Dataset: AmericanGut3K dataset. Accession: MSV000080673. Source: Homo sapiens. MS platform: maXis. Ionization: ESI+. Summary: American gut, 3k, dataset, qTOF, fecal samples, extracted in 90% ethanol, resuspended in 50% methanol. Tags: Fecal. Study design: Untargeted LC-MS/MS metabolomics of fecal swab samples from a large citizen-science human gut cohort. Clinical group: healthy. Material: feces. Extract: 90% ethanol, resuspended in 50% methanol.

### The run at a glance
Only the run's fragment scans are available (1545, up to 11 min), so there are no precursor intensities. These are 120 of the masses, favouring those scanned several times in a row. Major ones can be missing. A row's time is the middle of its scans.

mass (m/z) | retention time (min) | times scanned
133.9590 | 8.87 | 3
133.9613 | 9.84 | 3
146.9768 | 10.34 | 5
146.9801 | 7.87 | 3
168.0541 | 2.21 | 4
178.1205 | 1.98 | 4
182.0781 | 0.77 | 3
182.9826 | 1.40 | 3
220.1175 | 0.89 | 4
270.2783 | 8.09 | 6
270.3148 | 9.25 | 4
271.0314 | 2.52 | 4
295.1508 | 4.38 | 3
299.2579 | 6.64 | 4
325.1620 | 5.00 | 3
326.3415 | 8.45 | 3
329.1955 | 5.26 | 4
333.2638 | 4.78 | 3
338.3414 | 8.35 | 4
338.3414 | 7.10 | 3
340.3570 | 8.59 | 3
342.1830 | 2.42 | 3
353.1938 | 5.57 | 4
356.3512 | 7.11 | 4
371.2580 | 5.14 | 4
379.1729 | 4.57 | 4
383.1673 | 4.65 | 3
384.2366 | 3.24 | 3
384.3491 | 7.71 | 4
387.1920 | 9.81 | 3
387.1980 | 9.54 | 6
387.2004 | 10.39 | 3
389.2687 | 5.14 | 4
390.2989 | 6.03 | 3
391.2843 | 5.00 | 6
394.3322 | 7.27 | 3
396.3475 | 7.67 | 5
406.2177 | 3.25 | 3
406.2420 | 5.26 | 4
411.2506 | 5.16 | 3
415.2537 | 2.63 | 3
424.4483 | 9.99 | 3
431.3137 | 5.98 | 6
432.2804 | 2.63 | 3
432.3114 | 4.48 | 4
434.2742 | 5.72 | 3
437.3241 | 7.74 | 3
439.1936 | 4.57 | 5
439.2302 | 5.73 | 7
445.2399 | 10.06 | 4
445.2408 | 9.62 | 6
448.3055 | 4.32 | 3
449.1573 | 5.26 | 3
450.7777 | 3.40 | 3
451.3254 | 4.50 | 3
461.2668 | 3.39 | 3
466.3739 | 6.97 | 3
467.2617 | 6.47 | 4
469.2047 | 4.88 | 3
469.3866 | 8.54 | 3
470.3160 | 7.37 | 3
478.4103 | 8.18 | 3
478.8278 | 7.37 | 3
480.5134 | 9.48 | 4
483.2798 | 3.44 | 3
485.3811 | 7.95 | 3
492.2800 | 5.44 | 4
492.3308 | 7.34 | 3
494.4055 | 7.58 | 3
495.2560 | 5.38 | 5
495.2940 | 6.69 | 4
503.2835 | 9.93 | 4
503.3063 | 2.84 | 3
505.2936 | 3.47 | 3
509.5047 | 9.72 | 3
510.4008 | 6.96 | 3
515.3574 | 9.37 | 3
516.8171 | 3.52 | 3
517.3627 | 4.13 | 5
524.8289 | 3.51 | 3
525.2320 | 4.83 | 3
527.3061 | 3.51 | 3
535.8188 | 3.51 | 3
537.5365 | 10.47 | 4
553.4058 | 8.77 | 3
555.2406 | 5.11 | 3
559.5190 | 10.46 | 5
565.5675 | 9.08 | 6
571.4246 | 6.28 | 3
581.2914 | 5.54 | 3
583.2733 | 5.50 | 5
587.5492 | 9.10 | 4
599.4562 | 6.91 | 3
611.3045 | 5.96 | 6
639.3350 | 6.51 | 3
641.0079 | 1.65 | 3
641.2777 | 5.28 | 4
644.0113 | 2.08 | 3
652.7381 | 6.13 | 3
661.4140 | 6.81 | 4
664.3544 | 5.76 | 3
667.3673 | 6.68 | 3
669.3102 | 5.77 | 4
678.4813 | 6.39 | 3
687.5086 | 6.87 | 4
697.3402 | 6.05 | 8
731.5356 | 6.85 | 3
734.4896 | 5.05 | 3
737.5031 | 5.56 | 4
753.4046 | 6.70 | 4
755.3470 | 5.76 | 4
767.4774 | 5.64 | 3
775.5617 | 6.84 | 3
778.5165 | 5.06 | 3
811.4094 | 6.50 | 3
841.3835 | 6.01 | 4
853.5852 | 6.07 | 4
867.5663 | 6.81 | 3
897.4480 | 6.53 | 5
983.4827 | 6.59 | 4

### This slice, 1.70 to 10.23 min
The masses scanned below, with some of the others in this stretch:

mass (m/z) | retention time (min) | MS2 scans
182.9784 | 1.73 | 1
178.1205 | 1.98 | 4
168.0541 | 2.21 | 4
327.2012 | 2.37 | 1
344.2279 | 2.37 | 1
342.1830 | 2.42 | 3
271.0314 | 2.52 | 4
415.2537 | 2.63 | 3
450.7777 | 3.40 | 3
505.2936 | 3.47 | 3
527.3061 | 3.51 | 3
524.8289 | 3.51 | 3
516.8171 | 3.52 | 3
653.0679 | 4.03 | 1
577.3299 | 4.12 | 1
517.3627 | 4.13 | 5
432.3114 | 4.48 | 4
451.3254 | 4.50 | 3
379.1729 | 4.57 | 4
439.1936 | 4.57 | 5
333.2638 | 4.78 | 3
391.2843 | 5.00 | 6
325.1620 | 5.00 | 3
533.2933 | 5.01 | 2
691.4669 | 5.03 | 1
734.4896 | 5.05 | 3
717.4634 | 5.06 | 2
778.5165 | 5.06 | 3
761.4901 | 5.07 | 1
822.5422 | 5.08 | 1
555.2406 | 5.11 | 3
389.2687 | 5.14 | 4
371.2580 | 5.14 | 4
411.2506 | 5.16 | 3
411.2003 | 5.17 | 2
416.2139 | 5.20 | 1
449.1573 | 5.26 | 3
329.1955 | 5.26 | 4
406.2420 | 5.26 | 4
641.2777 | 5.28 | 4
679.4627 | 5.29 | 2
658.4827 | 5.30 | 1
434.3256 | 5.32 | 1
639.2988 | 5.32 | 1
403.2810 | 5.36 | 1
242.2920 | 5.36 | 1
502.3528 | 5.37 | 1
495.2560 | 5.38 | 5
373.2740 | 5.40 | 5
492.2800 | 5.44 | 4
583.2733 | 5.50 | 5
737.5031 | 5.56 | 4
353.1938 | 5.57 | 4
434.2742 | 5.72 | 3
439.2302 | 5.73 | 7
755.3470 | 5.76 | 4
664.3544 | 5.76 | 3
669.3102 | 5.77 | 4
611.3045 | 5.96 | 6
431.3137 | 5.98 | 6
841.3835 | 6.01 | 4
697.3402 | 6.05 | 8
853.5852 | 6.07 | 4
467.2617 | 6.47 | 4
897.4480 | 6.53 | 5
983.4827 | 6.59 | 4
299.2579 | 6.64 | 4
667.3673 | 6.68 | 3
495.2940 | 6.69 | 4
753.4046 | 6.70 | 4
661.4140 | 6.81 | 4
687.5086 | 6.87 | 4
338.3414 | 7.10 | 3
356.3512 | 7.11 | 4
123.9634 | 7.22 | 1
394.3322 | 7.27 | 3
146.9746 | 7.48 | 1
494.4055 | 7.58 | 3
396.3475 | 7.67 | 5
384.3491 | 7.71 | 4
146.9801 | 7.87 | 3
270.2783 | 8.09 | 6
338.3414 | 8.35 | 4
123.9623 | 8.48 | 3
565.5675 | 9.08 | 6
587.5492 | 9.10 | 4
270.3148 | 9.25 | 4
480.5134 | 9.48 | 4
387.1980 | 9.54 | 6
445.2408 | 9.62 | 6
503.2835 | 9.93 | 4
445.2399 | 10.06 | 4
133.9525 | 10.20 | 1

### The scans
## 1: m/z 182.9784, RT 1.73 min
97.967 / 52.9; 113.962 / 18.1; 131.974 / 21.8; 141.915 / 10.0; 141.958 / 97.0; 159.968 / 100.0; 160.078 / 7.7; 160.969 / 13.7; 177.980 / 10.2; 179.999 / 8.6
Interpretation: Reads as inorganic or metal-containing ion. Estimated probability 0.80.

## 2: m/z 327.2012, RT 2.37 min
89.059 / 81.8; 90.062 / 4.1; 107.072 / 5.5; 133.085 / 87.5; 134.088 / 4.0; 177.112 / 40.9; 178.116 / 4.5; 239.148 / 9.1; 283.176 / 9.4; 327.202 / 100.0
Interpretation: Best structure, with high confidence: heptaethylene glycol, OCCOCCOCCOCCOCCOCCOCCO (C14H30O8, [M+H]+). Estimated probability 0.94. Class: Organooxygen compounds.
Ranked candidates for C14H30O8 [M+H]+:
- heptaethylene glycol, OCCOCCOCCOCCOCCOCCOCCO: 0.94
- other: 0.06
Fragment ions:
- 327.202: C14H31O8+ precursor
- 239.148: C10H23O6+ from *OCCOCCOCCOCCOCCO
- 133.085: C6H13O3+ from *CCOCCOCCO
- 89.059: C4H9O2+ from *CCOCCO

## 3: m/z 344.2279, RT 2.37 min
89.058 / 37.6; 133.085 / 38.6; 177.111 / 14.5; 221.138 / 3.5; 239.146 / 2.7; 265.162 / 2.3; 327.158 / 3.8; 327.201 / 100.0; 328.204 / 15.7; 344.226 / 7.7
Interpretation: Appears at about the same time as scan 2, and together they fit one molecule, C14H30O8, as [M+H]+ there and [M+NH4]+ here. Best structure, with high confidence: heptaethylene glycol, OCCOCCOCCOCCOCCOCCOCCO (C14H30O8, [M+NH4]+). Estimated probability 0.97. Class: Organooxygen compounds.
Ranked candidates for C14H30O8 [M+NH4]+:
- heptaethylene glycol, OCCOCCOCCOCCOCCOCCOCCO: 0.97
- other: 0.03
Fragment ions:
- 344.226: C14H34NO8+ precursor
- 327.201: C14H31O8+ (loss of NH3)
- 133.085: C6H13O3+ from *CCOCCOCCO
- 89.058: C4H9O2+ from *CCOCCO

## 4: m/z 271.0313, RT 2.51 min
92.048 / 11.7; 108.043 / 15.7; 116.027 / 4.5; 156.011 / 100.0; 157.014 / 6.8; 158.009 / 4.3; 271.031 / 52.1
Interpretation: C9H10N4O2S2, seen as [M+H]+. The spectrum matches sulfamethizole, Cc1nnc(NS(=O)(=O)c2ccc(N)cc2)s1 (MSI level 2). Class: Benzenoids / Benzene and substituted derivatives.
Fragment ions:
- 271.031: C9H11N4O2S2+ precursor
- 158.009: C6H8NS2+
- 156.011: C6H6NO2S+ from *S(=O)(=O)c1ccc(N)cc1
- 116.027: C3H6N3S+
- 92.048: C6H6N+ from *c1ccc(N)cc1

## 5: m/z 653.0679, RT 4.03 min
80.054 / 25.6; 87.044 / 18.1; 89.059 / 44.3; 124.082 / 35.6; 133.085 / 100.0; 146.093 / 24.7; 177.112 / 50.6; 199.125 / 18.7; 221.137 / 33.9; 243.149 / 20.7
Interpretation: C19H16F3N8O15+ fits the precursor's mass; [M+H]+ of C19H15F3N8O15. Structure not assigned.
Fragment ions:
- 89.059: C4H9O2+
- 87.044: C4H7O2+

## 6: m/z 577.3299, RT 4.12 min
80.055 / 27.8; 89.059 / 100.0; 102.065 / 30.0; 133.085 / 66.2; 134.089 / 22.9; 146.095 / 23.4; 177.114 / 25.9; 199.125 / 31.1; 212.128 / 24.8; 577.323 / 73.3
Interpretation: By mass alone: 89.059 C4H9O2+. Often a marker: 89.059 (polyethylene glycol unit); isomers are possible.

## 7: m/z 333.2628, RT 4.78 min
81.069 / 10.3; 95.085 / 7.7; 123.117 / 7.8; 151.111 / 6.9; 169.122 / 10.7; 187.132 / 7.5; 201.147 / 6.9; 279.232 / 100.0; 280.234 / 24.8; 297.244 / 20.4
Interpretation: C18H37O5+; most likely C18H36O5 as [M+H]+. No structure assigned. Estimated probability 0.98. Class: Fatty Acyls.
Ranked candidates for C18H36O5 [M+H]+:
- 10,11,12-trihydroxyoctadecanoic acid, CCCCCCC(O)C(O)C(O)CCCCCCCCC(=O)O: 0.09
- 9,11,12-trihydroxyoctadecanoic acid, CCCCCCC(O)C(O)CC(O)CCCCCCCC(=O)O: 0.04
- 9,10,12-trihydroxyoctadecanoic acid, CCCCCCC(O)CC(O)C(O)CCCCCCCC(=O)O: 0.04
- Isophloionolic acid, O=C(O)CCCCCCCC(O)C(O)CCCCCCCCO: 0.03
- other: 0.80
Fragment ions:
- 279.232: C18H31O2+ (loss of 3 H2O)
- 201.147: C11H21O3+
- 187.132: C10H19O3+
- 169.122: C10H17O2+
- 151.111: C10H15O+
- 123.117: C9H15+
- 95.085: C7H11+
- 81.069: C6H9+

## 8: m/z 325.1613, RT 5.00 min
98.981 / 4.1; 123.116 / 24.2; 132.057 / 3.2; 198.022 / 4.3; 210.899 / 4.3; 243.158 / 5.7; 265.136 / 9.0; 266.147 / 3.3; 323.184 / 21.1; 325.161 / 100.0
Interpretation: Ion formula probably C15H26NaO6+. A better scan would help confirm this.

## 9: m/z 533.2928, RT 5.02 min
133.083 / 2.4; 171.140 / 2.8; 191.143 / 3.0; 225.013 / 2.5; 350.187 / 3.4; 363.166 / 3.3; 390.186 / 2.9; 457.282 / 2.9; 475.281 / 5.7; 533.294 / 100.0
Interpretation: Ion formula probably C24H46NaO11+. A better scan would help confirm this.

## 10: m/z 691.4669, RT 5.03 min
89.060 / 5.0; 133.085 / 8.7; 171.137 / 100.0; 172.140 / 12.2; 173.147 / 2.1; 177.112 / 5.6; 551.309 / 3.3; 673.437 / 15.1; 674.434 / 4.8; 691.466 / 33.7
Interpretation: Tentatively CCCCCCCC(=O)OCCOCCOCCOCCOCCOCCOCCOCCOCCOCCOCCOCCO (C32H64O14, [M+NH4]+). Estimated probability 0.63. Class: Fatty Acyls. The selected precursor is its M+1 isotope peak.

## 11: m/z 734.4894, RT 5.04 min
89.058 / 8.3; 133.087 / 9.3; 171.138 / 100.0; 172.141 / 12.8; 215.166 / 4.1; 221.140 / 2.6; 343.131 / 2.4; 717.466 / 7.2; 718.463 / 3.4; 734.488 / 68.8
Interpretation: [M+NH4]+ of C34H68O15, probably CCCCCCCC(=O)OCCOCCOCCOCCOCCOCCOCCOCCOCCOCCOCCOCCOCCO. Estimated probability 0.72. Class: Fatty Acyls.
Ranked candidates for C34H68O15 [M+NH4]+:
- CCCCCCCC(=O)OCCOCCOCCOCCOCCOCCOCCOCCOCCOCCOCCOCCOCCO: 0.72
- CCCCC(CC)C(=O)OCCOCCOCCOCCOCCOCCOCCOCCOCCOCCOCCOCCOCCO: 0.04
- other: 0.24
Fragment ions:
- 734.488: C34H72NO15+ precursor
- 717.466: C34H69O15+ (loss of NH3)
- 171.138: C10H19O2+ from *CCOC(=O)CCCCCCC
- 133.087: C6H13O3+ from *CCOCCOCCO

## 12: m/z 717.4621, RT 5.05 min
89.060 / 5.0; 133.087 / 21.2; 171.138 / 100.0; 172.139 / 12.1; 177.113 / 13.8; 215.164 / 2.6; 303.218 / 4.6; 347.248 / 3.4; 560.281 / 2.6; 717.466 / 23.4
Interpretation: Appears at about the same time as scan 11, and together they fit one molecule, C34H68O15, as [M+NH4]+ there and [M+H]+ here. That would make the ion C34H69O15+.
Ranked candidates for C34H68O15 [M+H]+:
- CCCCC(CC)C(=O)OCCOCCOCCOCCOCCOCCOCCOCCOCCOCCOCCOCCOCCO: 0.11
- CCCCCCCC(=O)OCCOCCOCCOCCOCCOCCOCCOCCOCCOCCOCCOCCOCCO: 0.10
- other: 0.79
Fragment ions:
- 717.466: C34H69O15+ precursor
- 303.218: C16H31O5+
- 171.138: C10H19O2+
- 89.060: C4H9O2+

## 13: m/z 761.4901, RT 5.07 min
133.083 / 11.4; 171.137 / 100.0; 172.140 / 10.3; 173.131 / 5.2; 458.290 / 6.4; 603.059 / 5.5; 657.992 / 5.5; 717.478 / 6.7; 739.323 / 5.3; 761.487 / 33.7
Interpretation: Ion formula probably C36H73O16+. Estimated probability 0.79.
Ranked candidates for C36H72O16 [M+H]+:
- CCCCC(CC)C(=O)OCCOCCOCCOCCOCCOCCOCCOCCOCCOCCOCCOCCOCCOCCO: 0.17
- CCCCCCCC(=O)OCCOCCOCCOCCOCCOCCOCCOCCOCCOCCOCCOCCOCCOCCO: 0.11
- other: 0.72
Fragment ions:
- 761.487: C36H73O16+ precursor
- 173.131: C13H17+
- 171.137: C10H19O2+

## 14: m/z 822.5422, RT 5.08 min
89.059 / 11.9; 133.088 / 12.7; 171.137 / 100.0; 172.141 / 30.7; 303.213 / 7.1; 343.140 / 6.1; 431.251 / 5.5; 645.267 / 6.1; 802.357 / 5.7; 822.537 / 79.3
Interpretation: Tentatively CCCCCCCC(=O)OCCOCCOCCOCCOCCOCCOCCOCCOCCOCCOCCOCCOCCOCCOCCO (C38H76O17, [M+NH4]+). Estimated probability 0.63. Class: Fatty Acyls. A better scan would help confirm this.
Ranked candidates for C38H76O17 [M+NH4]+:
- CCCCCCCC(=O)OCCOCCOCCOCCOCCOCCOCCOCCOCCOCCOCCOCCOCCOCCOCCO: 0.63
- CCCCC(CC)C(=O)OCCOCCOCCOCCOCCOCCOCCOCCOCCOCCOCCOCCOCCOCCOCCO: 0.03
- other: 0.34
Fragment ions:
- 822.537: C38H80NO17+ precursor
- 343.140: C16H23O8+
- 171.137: C10H19O2+
- 89.059: C4H9O2+

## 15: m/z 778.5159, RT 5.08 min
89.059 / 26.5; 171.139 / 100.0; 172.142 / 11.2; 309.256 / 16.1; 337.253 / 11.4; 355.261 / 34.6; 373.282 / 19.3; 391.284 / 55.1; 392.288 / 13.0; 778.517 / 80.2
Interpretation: Ion formula C36H76NO16+; adduct and structure open. Estimated probability 0.95. Class: Fatty Acyls. A better scan would help confirm this.
Fragment ions:
- 778.517: C36H76NO16+ precursor
- 391.284: C24H39O4+
- 355.261: C24H35O2+
- 337.253: C24H33O+
- 309.256: C23H33+
- 89.059: C4H9O2+

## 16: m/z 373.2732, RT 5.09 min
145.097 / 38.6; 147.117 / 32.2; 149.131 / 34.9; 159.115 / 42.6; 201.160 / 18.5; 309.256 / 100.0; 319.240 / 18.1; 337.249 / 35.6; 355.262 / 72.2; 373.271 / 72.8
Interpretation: Ion formula C24H37O3+; adduct and structure open.

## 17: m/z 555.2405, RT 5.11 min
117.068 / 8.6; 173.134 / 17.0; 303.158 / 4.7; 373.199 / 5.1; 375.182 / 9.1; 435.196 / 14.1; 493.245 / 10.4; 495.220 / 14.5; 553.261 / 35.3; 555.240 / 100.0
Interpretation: Ion formula probably C25H40NaO12+. Another ion of the same compound would help confirm this.

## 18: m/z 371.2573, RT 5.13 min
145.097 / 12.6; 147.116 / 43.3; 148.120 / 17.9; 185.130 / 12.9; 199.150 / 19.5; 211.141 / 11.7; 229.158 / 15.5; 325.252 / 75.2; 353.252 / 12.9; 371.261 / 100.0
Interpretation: Neutral losses: CH2O2 to 325.252. By mass alone: 147.116 C11H15+.

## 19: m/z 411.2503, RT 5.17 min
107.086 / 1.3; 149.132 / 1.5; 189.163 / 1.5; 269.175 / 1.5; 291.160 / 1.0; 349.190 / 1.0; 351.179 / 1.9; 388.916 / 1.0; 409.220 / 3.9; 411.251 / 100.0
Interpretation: Ion formula probably C24H36NaO4+. A better scan would help confirm this.

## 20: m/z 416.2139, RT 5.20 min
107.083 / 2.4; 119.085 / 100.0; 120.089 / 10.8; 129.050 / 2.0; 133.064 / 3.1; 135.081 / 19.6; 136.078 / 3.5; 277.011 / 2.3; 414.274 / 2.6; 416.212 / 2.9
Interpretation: By mass alone: 135.081 C9H11O+, 119.085 C9H11+.

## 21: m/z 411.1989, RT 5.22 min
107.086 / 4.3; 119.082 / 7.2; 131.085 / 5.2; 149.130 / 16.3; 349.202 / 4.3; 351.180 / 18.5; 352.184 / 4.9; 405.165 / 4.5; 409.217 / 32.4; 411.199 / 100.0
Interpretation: Ion formula probably C19H32NaO8+.

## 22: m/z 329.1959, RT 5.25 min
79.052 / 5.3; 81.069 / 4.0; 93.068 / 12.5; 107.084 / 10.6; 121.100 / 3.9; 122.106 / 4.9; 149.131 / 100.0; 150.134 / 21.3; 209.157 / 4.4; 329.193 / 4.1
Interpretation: C17H29O6+; most likely C17H28O6 as [M+H]+. No structure assigned. A better scan would help confirm this. Estimated probability 0.73.
Fragment ions:
- 329.193: C17H29O6+ precursor
- 149.131: C11H17+

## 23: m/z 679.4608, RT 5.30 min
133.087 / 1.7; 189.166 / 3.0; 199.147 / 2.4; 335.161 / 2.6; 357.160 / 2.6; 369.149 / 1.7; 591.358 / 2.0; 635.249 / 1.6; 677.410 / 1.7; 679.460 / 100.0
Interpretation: Ion formula C33H68NaO12+; adduct and structure open. Another ion of the same compound would help confirm this.

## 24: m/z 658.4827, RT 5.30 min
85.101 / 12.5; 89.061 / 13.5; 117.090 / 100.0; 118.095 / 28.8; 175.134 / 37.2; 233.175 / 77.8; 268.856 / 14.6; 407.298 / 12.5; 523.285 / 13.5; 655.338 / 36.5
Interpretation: By mass alone: 85.101 C6H13+.

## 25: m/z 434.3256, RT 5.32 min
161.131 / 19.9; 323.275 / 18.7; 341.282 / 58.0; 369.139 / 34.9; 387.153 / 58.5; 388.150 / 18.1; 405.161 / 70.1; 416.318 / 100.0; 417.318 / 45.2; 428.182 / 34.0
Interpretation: Ion formula C26H44NO4+; adduct and structure open. Some main peaks are unassigned, so the spectrum may be mixed.

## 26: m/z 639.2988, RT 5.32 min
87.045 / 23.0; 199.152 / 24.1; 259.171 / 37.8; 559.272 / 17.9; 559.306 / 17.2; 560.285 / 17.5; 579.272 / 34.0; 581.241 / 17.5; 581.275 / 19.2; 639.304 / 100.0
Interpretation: By mass alone: 87.045 C4H7O2+.

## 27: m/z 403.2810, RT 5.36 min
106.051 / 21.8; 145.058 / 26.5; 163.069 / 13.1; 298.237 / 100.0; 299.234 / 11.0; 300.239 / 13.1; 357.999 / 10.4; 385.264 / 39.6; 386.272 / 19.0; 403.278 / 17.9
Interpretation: C20H39N2O6+; most likely C20H38N2O6 as [M+H]+. No structure assigned. A better scan would help confirm this. Estimated probability 0.81.
Ranked candidates for C20H38N2O6 [M+H]+:
- CCCCCCCCCCCCC(O)CC(=O)NCC(=O)NC(CO)C(=O)O (in silico): 0.08
- CC(C)CCCCCCCCCC(O)CC(=O)NCC(=O)NC(CO)C(=O)O (in silico): 0.03
- other: 0.89
Fragment ions:
- 403.278: C20H39N2O6+ precursor
- 299.234: C16H31N2O3+
- 298.237: C17H32NO3+
- 106.051: C3H8NO3+

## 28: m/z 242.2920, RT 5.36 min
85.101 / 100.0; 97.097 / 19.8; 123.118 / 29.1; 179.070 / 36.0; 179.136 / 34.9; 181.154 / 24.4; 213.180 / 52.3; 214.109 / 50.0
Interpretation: No annotation.

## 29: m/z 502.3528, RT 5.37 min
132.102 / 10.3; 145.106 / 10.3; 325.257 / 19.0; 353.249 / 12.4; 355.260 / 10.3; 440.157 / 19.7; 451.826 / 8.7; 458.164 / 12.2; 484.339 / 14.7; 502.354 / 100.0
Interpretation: Ion formula probably C30H48NO5+.

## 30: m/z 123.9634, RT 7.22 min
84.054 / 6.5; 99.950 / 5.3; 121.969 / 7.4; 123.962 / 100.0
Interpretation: Reads as inorganic or metal-containing ion. A better scan would help confirm this. Estimated probability 0.69.

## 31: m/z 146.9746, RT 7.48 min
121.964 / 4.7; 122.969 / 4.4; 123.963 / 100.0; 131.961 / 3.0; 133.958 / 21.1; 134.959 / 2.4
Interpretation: Reads as inorganic or metal-containing ion. Estimated probability 0.80.

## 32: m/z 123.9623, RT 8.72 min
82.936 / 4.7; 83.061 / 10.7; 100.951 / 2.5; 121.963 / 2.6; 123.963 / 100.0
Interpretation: Reads as inorganic or metal-containing ion. Estimated probability 0.80.

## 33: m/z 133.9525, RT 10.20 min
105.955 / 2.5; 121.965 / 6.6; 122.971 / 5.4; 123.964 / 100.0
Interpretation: Reads as inorganic or metal-containing ion. Estimated probability 0.80.

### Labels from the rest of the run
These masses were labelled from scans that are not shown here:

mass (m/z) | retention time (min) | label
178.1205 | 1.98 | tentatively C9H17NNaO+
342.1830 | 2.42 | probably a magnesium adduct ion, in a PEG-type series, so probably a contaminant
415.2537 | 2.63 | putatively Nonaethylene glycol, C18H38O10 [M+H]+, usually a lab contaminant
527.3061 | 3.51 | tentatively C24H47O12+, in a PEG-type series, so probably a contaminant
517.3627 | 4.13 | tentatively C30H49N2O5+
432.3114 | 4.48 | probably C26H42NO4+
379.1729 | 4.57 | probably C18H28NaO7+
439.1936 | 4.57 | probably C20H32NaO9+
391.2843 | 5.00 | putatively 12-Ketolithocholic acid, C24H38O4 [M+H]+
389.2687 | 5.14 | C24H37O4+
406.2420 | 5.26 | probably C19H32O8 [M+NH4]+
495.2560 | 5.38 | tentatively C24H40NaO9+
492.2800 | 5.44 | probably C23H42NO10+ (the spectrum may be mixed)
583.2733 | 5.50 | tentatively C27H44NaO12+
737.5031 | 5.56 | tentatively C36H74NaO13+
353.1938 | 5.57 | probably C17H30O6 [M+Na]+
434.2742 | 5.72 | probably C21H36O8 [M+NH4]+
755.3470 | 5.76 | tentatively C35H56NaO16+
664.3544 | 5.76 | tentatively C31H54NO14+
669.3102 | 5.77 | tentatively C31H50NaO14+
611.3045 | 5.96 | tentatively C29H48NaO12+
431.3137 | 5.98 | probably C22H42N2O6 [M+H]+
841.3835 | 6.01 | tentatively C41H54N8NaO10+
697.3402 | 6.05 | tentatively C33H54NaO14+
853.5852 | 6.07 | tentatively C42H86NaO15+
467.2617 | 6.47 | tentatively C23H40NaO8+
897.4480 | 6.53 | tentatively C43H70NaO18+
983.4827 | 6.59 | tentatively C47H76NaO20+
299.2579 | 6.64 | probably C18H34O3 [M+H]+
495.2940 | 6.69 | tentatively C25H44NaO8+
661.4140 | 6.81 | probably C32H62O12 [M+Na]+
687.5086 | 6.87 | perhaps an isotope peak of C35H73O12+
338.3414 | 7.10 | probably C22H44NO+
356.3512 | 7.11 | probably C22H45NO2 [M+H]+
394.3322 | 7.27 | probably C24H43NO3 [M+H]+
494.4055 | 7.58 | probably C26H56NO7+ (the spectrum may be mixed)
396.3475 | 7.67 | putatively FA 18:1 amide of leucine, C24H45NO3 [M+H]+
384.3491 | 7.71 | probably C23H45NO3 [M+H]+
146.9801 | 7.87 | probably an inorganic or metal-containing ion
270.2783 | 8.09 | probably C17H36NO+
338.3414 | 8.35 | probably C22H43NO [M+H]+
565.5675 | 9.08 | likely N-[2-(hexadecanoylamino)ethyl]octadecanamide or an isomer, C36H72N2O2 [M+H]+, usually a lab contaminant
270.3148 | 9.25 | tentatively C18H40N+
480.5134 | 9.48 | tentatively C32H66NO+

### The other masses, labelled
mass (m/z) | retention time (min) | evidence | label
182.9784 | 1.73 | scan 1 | probably an inorganic or metal-containing ion
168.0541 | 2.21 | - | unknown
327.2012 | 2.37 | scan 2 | heptaethylene glycol, C14H30O8 [M+H]+, usually a lab contaminant
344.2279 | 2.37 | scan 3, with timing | probably [M+NH4]+ of the molecule that gives 327.2012 (heptaethylene glycol), usually a lab contaminant
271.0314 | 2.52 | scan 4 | putatively sulfamethizole, C9H10N4O2S2 [M+H]+, often an added standard
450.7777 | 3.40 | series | likely a PEG-type polymer or detergent, in a series with steps of C2H4O
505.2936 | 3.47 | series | likely a PEG-type polymer or detergent, in a series with steps of C2H4O
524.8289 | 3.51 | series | likely a PEG-type polymer or detergent, in a series with steps of C2H4O
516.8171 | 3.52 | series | likely a PEG-type polymer or detergent, in a series with steps of C2H4O
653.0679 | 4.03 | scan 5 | probably C19H15F3N8O15 [M+H]+
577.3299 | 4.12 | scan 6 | unknown
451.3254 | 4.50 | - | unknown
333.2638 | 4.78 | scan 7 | probably C18H36O5 [M+H]+
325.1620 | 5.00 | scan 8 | tentatively C15H26NaO6+
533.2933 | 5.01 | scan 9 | tentatively C24H46NaO11+
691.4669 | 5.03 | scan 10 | perhaps an isotope peak of C32H68NO14+
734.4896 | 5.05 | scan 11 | likely CCCCCCCC(=O)OCCOCCOCCOCCOCCOCCOCCOCCOCCOCCOCCOCCOCCO, C34H68O15 [M+NH4]+, usually a lab contaminant
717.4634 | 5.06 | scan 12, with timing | probably [M+H]+ of the molecule that gives 734.4896 (C34H68O15), usually a lab contaminant
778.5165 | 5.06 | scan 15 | probably C36H76NO16+
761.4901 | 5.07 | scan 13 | tentatively C36H73O16+
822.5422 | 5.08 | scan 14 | tentatively CCCCCCCC(=O)OCCOCCOCCOCCOCCOCCOCCOCCOCCOCCOCCOCCOCCOCCOCCO, C38H76O17 [M+NH4]+, usually a lab contaminant
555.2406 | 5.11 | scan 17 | tentatively C25H40NaO12+
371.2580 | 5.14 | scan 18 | unknown
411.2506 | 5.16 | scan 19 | tentatively C24H36NaO4+
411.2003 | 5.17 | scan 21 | tentatively C19H32NaO8+
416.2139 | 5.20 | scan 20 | unknown
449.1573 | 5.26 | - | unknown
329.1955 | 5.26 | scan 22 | probably C17H28O6 [M+H]+
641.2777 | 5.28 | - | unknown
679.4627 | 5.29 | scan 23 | probably C33H68NaO12+
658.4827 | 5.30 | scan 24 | unknown
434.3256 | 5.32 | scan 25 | probably C26H44NO4+ (the spectrum may be mixed)
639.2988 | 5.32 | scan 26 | unknown
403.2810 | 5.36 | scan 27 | probably C20H38N2O6 [M+H]+
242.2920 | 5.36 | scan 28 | unknown
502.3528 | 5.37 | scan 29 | tentatively C30H48NO5+
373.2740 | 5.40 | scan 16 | probably C24H37O3+
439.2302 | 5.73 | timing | probably [M+Na]+ of the molecule that gives 434.2742 (C21H36O8)
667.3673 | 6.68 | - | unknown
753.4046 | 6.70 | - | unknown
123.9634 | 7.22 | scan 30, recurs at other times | probably an inorganic or metal-containing ion (perhaps background, or a peak's tail)
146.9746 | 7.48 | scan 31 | probably an inorganic or metal-containing ion
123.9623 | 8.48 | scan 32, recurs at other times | probably an inorganic or metal-containing ion (perhaps background, or a peak's tail)
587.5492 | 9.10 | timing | probably [M+Na]+ of the molecule that gives 565.5675 (likely N-[2-(hexadecanoylamino)ethyl]octadecanamide or an isomer), usually a lab contaminant
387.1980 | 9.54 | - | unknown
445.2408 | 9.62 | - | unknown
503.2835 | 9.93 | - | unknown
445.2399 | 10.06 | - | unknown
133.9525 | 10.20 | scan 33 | probably an inorganic or metal-containing ion

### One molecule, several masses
- At 2.37 min, 2 masses probably come from one molecule, heptaethylene glycol (C14H30O8), usually a lab contaminant: 327.2012 [M+H]+ and 344.2279 [M+NH4]+.
- At 5.05 min, 2 masses probably come from one molecule, likely CCCCCCCC(=O)OCCOCCOCCOCCOCCOCCOCCOCCOCCOCCOCCOCCOCCO (C34H68O15), usually a lab contaminant: 734.4896 [M+NH4]+ and 717.4634 [M+H]+.
- At 5.72 min, 2 masses probably come from one molecule, C21H36O8: 434.2742 [M+NH4]+ and 439.2302 [M+Na]+.
- At 9.08 min, 2 masses probably come from one molecule, likely N-[2-(hexadecanoylamino)ethyl]octadecanamide or an isomer (C36H72N2O2), usually a lab contaminant: 565.5675 [M+H]+ and 587.5492 [M+Na]+.